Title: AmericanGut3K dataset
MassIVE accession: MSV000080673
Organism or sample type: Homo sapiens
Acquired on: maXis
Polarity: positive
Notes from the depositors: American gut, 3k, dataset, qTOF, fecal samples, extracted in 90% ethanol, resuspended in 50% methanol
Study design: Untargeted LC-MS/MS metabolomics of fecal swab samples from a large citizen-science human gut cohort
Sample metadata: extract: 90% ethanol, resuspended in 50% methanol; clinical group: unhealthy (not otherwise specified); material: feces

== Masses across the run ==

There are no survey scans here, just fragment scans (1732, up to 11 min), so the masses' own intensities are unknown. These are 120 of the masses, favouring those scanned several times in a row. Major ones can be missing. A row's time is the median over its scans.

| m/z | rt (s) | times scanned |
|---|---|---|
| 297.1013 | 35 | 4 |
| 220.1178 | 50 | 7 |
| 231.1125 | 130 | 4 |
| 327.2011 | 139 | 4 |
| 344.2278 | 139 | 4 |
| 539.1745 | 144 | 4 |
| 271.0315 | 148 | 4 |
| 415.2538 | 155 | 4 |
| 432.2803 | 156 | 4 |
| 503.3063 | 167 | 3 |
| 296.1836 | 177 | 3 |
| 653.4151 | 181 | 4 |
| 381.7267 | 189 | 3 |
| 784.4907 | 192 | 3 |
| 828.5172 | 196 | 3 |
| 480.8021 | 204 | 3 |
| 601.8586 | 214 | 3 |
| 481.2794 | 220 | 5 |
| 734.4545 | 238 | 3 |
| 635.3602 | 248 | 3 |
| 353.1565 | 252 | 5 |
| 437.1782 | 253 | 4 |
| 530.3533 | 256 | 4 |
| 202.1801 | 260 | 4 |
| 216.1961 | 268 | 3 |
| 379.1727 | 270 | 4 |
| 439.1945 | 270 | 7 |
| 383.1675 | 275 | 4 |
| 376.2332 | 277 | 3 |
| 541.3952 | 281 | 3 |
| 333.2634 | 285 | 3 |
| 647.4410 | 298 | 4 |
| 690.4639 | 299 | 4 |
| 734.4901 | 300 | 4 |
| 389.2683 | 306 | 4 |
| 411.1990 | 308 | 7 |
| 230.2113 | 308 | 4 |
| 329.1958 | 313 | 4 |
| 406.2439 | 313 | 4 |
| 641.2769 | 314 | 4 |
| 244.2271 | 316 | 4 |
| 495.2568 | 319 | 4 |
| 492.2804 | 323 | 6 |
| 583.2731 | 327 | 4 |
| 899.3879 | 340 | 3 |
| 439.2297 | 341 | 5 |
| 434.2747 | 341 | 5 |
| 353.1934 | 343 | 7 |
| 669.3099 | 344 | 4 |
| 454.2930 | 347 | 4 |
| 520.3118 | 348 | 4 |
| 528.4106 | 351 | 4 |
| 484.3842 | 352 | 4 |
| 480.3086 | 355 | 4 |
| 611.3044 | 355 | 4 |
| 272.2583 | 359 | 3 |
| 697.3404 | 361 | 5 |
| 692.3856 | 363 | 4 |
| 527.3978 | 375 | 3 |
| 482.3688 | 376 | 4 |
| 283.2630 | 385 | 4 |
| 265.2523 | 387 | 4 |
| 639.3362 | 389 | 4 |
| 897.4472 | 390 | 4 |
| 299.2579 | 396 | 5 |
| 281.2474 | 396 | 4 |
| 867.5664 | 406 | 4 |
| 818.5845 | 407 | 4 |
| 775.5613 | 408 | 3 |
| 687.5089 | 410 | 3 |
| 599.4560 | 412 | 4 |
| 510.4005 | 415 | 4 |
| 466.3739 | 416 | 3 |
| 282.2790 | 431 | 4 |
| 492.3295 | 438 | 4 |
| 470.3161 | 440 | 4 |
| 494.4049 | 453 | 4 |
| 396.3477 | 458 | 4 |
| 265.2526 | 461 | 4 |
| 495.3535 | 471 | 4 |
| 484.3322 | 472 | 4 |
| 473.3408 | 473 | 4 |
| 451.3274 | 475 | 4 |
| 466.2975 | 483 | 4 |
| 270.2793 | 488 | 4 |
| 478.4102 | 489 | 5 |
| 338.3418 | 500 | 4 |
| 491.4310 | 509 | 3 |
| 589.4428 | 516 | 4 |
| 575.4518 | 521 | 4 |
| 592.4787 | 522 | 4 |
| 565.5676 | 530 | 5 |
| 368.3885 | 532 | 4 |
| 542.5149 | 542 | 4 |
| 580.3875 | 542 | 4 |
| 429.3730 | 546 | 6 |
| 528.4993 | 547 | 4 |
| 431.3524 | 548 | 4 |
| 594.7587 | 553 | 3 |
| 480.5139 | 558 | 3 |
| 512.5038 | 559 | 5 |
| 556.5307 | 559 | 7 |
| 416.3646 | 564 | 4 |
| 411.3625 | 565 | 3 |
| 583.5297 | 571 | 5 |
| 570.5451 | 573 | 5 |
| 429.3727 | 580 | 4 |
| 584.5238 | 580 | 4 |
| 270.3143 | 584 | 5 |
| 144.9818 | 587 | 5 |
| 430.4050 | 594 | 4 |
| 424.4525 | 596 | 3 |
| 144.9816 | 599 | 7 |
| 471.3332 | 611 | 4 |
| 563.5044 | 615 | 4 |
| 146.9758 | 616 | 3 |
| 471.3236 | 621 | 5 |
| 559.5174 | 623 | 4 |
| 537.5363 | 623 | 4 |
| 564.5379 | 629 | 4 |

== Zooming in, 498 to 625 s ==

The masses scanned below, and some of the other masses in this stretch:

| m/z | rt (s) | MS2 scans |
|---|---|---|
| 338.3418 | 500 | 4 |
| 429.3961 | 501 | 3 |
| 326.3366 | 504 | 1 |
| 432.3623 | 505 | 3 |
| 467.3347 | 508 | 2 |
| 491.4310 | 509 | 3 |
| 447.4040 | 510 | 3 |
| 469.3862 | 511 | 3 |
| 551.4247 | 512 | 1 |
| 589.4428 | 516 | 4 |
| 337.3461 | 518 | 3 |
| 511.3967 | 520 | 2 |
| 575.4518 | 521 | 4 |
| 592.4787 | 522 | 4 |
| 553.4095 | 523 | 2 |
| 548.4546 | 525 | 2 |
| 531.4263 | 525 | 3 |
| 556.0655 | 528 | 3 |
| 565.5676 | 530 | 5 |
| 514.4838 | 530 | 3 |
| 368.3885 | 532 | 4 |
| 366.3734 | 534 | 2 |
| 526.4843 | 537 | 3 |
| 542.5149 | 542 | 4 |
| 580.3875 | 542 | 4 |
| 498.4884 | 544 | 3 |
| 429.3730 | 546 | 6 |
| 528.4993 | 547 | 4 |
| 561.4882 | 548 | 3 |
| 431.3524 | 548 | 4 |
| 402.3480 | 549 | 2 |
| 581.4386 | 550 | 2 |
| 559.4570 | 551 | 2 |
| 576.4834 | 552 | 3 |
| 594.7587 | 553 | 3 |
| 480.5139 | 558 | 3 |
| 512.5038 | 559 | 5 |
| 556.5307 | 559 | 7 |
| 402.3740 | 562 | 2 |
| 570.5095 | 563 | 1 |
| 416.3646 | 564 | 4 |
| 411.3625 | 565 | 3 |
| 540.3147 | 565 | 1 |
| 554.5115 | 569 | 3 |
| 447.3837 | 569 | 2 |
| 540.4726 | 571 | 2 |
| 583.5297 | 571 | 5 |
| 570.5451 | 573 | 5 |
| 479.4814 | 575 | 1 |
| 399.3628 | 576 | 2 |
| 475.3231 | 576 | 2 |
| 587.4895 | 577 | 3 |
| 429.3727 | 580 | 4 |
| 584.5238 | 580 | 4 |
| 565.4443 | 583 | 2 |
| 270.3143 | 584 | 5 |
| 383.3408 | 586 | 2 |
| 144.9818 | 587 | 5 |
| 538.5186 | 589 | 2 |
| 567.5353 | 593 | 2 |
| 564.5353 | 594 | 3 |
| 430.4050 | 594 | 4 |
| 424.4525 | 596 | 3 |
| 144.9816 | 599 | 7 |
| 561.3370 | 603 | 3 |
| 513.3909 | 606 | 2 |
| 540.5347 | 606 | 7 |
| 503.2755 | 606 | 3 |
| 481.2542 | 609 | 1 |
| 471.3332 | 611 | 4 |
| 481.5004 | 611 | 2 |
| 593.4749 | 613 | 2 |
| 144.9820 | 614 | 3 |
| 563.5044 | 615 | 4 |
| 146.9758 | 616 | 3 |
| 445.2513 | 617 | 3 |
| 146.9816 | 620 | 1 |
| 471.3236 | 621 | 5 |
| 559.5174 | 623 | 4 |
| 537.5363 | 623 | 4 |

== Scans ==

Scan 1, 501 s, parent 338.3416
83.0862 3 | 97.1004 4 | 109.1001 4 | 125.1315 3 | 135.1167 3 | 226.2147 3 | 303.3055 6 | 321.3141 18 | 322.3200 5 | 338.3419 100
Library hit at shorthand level: FA 22:1 amide | C22H43NO | [M+H]+. (fatty acid amide).
Assigned peaks: 83.0862 = C6H11+; 97.1004 = C7H13+; 109.1001 = C8H13+; 125.1315 = C9H17+; 135.1167 = C10H15+; 226.2147 = C14H28NO+; 303.3055 = C22H39+ (H2O + NH3 lost); 321.3141 = C22H41O+ (NH3 lost); 338.3419 = C22H44NO+ precursor

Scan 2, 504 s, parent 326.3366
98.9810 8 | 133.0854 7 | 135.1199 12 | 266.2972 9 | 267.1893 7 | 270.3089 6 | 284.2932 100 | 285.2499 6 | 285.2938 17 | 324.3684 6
Unassigned.

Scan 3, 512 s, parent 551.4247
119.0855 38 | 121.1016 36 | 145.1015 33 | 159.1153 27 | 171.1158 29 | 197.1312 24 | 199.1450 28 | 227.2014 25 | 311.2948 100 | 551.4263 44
Ion formula probably C40H55O+.

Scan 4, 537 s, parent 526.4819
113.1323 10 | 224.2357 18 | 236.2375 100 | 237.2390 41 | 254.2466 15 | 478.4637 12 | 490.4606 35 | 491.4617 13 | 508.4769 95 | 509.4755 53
The ion is C32H64NO4+.
Assigned peaks: 113.1323 = C8H17+; 224.2357 = C15H30N+; 236.2375 = C16H30N+; 254.2466 = C16H32NO+; 490.4606 = C32H60NO2+ (2 H2O lost)

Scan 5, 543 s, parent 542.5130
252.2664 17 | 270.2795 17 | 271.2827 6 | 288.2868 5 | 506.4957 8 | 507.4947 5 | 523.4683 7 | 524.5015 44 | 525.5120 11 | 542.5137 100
Ion C33H68NO4+, likely [M+H]+ of C33H67NO4; structure open. Class: Sphingolipids.
Assigned peaks: 252.2664 = C17H34N+; 270.2795 = C17H36NO+; 524.5015 = C33H66NO3+ (H2O lost); 542.5137 = C33H68NO4+ precursor

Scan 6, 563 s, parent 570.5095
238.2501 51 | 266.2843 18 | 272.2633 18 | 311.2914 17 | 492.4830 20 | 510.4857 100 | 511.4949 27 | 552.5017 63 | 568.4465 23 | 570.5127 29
Ion formula probably C34H68NO5+. A better scan would help confirm this.

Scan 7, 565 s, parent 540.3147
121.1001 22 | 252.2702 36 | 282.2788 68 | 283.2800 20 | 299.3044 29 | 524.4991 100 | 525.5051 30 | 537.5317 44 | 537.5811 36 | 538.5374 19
Small ions: 121.1001 C9H13+.

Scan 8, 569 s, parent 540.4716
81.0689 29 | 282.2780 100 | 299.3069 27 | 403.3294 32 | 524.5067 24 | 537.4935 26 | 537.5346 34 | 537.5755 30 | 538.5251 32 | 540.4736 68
Small ions: 81.0689 C6H9+.

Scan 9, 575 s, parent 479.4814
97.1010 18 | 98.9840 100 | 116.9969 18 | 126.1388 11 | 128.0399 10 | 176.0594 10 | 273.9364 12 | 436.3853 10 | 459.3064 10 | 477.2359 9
Small ions: 97.1010 C7H13+.

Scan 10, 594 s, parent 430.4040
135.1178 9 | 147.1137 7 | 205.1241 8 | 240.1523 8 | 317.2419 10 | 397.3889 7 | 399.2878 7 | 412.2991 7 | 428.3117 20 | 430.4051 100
Ion formula probably C29H52NO+. A better scan would help confirm this.

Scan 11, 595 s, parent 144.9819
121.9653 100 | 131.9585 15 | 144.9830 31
Reads as inorganic or metal-containing ion.

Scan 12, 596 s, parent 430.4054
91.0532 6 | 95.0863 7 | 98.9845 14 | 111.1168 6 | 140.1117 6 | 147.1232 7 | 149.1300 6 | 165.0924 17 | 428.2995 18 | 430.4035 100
Ion formula probably C29H52NO+. A better scan would help confirm this.

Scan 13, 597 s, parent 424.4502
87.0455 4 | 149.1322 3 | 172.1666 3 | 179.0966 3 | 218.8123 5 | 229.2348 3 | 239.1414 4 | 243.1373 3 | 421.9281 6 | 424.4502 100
Ion formula probably C28H58NO+. A better scan would help confirm this.

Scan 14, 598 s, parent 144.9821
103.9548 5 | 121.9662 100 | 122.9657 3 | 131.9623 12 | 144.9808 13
Reads as inorganic or metal-containing ion.

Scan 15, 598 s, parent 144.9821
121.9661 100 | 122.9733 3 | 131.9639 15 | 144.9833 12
Ion formula probably C5H2N2NaS+. This spectrum alone may not be enough to confirm it. Much of the strong signal is not assigned to this ion.

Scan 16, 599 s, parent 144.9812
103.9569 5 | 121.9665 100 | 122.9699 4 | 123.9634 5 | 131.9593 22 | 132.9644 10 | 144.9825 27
Reads as inorganic or metal-containing ion.

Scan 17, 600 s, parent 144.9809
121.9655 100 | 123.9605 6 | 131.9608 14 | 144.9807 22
Reads as inorganic or metal-containing ion.

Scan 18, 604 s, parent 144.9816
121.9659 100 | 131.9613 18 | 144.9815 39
Reads as inorganic or metal-containing ion.

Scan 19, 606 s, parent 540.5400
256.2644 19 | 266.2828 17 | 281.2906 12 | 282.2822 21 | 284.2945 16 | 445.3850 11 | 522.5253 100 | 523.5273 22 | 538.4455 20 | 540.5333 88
Mass differences fit H2O to 522.5253.

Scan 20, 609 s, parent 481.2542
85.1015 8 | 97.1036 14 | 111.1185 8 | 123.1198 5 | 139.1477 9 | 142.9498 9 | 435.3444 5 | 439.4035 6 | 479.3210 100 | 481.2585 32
Small ions: 139.1477 C10H19+, 85.1015 C6H13+.

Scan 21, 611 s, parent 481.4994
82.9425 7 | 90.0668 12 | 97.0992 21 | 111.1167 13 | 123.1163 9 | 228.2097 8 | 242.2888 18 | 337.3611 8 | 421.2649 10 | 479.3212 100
Small ions: 123.1163 C9H15+, 111.1167 C8H15+.

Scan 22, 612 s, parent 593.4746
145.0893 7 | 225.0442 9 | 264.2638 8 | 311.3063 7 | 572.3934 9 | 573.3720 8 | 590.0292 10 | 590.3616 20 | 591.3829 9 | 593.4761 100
Ion formula probably C36H65O6+. A better scan would help confirm this.

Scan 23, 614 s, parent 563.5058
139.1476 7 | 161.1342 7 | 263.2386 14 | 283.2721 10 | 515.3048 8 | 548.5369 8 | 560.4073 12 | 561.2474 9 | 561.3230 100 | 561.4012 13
The ion is C36H67O4+. A better scan would help confirm this. Much of the strong signal is not assigned to this ion.

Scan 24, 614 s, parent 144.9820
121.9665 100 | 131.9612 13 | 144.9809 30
Reads as inorganic or metal-containing ion.

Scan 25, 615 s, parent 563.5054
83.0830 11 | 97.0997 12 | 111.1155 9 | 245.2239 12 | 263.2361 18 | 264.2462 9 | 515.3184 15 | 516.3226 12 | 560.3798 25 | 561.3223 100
Ion formula probably C36H67O4+. A better scan would help confirm this. Much of the strong signal is not assigned to this ion.

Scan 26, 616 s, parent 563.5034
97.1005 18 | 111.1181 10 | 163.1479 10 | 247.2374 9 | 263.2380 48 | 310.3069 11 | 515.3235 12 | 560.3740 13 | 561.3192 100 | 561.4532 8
Ion formula probably C36H67O4+.

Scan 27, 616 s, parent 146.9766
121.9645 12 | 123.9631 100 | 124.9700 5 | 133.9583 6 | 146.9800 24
Reads as inorganic or metal-containing ion.

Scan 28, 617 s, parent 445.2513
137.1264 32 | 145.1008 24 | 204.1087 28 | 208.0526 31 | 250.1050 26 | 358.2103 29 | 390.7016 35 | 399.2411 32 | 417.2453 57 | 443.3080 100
Ion formula probably C28H33N2O3+. A better scan would help confirm this.

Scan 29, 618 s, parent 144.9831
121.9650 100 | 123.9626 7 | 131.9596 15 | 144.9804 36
Ion formula probably C5H2N2NaS+. A better scan would help confirm this. Much of the strong signal is not assigned to this ion.

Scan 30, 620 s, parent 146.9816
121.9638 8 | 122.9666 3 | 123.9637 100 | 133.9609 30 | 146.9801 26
Reads as inorganic or metal-containing ion.

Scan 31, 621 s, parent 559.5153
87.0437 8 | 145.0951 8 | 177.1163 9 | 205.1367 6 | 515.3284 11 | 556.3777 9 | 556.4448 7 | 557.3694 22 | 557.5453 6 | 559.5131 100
Ion formula probably C34H68N2NaO2+. This ion alone may not settle the call.

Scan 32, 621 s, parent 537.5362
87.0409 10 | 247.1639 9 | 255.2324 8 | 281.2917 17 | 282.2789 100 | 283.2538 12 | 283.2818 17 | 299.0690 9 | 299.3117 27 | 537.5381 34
Ion C34H69N2O2+, likely [M+H]+ of C34H68N2O2; structure open. Class: Fatty Acyls.
Assigned peaks: 255.2324 = C16H31O2+; 282.2789 = C18H36NO+; 537.5381 = C34H69N2O2+ precursor
Candidates for C34H68N2O2 [M+H]+, with the chance of each: 37% N-[2-(hexadecanoylamino)ethyl]hexadecanamide, CCCCCCCCCCCCCCCC(=O)NCCNC(=O)CCCCCCCCCCCCCCC; 4% 2-hexyl-N-[2-(2-hexyldecanoylamino)ethyl]decanamide, CCCCCCCCC(CCCCCC)C(=O)NCCNC(=O)C(CCCCCC)CCCCCCCC; 3% N-[1-(hexadecanoylamino)ethyl]hexadecanamide, CCCCCCCCCCCCCCCC(=O)NC(C)NC(=O)CCCCCCCCCCCCCCC; 56% something else

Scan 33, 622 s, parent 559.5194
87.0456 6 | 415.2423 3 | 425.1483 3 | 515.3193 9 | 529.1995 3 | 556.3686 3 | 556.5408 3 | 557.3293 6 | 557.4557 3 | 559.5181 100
Comes out with scan 32, and the two masses fit one molecule, C34H68N2O2, as [M+H]+ there and [M+Na]+ here. The ion is then C34H68N2NaO2+.

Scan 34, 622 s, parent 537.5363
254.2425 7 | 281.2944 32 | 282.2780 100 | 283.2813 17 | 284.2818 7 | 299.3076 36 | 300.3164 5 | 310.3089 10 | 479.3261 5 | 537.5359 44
Tentatively N-[2-(hexadecanoylamino)ethyl]hexadecanamide, CCCCCCCCCCCCCCCC(=O)NCCNC(=O)CCCCCCCCCCCCCCC or a related isomer (C34H68N2O2, [M+H]+). Class: Fatty Acyls.
Assigned peaks: 281.2944 = C18H37N2+; 282.2780 = C18H36NO+; 310.3089 = C20H40NO+; 537.5359 = C34H69N2O2+ precursor

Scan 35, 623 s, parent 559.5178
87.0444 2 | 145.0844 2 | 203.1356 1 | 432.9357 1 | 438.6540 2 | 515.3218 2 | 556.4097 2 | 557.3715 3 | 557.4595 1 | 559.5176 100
Elutes with scan 34, and together they fit one molecule, C34H68N2O2, as [M+H]+ there and [M+Na]+ here. The ion is then C34H68N2NaO2+.

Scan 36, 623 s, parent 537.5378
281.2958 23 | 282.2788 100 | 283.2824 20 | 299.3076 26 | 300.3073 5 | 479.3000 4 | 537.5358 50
Ion C34H69N2O2+, likely [M+H]+ of C34H68N2O2; structure open. A better scan would help confirm this.
Assigned peaks: 281.2958 = C18H37N2+; 282.2788 = C18H36NO+; 537.5358 = C34H69N2O2+ precursor
Candidates for C34H68N2O2 [M+H]+, with the chance of each: 45% N-[2-(hexadecanoylamino)ethyl]hexadecanamide, CCCCCCCCCCCCCCCC(=O)NCCNC(=O)CCCCCCCCCCCCCCC; 55% something else

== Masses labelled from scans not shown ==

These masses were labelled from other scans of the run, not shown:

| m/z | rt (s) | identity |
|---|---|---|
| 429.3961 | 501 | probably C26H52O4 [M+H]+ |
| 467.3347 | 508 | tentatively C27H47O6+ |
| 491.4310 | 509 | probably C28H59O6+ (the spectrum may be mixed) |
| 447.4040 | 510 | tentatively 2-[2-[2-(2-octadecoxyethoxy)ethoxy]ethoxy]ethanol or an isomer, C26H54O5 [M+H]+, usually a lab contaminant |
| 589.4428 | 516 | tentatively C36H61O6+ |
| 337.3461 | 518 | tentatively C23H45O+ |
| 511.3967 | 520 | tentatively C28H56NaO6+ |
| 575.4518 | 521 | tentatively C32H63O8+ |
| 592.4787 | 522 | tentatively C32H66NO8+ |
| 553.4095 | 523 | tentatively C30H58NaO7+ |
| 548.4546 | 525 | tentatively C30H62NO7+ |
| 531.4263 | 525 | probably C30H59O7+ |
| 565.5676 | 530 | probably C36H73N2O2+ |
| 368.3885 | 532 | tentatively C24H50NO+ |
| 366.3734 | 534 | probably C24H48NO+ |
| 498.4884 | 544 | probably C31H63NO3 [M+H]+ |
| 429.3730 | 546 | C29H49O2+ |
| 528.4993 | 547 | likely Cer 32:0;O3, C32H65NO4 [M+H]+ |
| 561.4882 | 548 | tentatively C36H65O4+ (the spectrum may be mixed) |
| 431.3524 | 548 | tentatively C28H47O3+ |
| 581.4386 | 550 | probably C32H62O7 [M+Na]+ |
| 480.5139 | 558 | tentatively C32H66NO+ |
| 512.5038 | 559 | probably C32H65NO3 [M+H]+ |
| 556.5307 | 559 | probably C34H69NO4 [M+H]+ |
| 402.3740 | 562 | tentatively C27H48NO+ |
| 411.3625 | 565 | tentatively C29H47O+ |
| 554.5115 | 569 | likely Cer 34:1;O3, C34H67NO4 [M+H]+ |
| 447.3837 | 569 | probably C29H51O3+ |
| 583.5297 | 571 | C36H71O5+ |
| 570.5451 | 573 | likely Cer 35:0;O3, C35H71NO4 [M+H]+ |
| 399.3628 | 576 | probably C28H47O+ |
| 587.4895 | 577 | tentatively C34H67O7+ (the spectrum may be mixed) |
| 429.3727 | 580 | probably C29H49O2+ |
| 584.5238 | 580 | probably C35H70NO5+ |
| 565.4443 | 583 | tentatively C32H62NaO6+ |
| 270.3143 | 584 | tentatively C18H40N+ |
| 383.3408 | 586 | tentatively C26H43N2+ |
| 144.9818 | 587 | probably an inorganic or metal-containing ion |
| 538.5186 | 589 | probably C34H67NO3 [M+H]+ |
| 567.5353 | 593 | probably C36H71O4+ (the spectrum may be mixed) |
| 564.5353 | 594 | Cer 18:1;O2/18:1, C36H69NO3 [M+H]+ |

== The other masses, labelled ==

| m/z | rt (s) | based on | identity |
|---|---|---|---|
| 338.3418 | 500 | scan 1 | putatively FA 22:1 amide, C22H43NO [M+H]+, usually a lab contaminant |
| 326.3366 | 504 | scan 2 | unlabelled |
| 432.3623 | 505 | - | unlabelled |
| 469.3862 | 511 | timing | probably [M+Na]+ of the molecule that gives 447.4040 (C26H54O5), usually a lab contaminant |
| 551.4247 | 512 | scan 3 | tentatively C40H55O+ |
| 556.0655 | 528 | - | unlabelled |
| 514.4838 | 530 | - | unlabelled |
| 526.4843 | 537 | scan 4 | C32H64NO4+ |
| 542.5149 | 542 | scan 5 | probably C33H67NO4 [M+H]+ |
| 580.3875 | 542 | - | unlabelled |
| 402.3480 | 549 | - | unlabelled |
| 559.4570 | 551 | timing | probably [M+H]+ of the molecule that gives 581.4386 (C32H62O7) |
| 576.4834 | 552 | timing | probably [M+NH4]+ of the molecule that gives 581.4386 (C32H62O7) |
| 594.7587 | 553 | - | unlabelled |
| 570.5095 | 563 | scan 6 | tentatively C34H68NO5+ |
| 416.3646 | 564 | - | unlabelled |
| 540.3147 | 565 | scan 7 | unlabelled |
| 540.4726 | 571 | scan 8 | unlabelled |
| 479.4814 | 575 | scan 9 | unlabelled |
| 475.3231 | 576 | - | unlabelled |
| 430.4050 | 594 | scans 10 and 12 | tentatively C29H52NO+ |
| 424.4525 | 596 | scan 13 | tentatively C28H58NO+ |
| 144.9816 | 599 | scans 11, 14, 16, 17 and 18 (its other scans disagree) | probably an inorganic or metal-containing ion |
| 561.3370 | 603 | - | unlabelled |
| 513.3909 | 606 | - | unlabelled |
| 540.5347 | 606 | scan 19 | unlabelled |
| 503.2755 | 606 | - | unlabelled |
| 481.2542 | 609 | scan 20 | unlabelled |
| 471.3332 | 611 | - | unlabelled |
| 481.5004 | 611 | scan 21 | unlabelled |
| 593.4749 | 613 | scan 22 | tentatively C36H65O6+ |
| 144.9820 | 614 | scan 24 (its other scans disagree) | probably an inorganic or metal-containing ion |
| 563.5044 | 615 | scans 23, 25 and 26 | probably C36H67O4+ (the spectrum may be mixed) |
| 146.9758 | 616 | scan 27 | probably an inorganic or metal-containing ion |
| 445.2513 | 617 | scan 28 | tentatively C28H33N2O3+ |
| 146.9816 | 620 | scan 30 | probably an inorganic or metal-containing ion |
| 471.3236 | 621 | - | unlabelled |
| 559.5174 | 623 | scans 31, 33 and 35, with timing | probably [M+Na]+ of the molecule that gives 537.5363 (tentatively N-[2-(hexadecanoylamino)ethyl]hexadecanamide or an isomer), usually a lab contaminant |
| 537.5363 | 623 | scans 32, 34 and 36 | tentatively N-[2-(hexadecanoylamino)ethyl]hexadecanamide or an isomer, C34H68N2O2 [M+H]+, usually a lab contaminant |

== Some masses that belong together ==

- At 510 s, 2 masses probably come from one molecule, tentatively 2-[2-[2-(2-octadecoxyethoxy)ethoxy]ethoxy]ethanol or an isomer (C26H54O5), usually a lab contaminant: 447.4040 [M+H]+ and 469.3862 [M+Na]+.
- At 550 s, 3 masses probably come from one molecule, C32H62O7: 581.4386 [M+Na]+, 559.4570 [M+H]+ and 576.4834 [M+NH4]+.
- At 623 s, 2 masses probably come from one molecule, tentatively N-[2-(hexadecanoylamino)ethyl]hexadecanamide or an isomer (C34H68N2O2), usually a lab contaminant: 537.5363 [M+H]+ and 559.5174 [M+Na]+.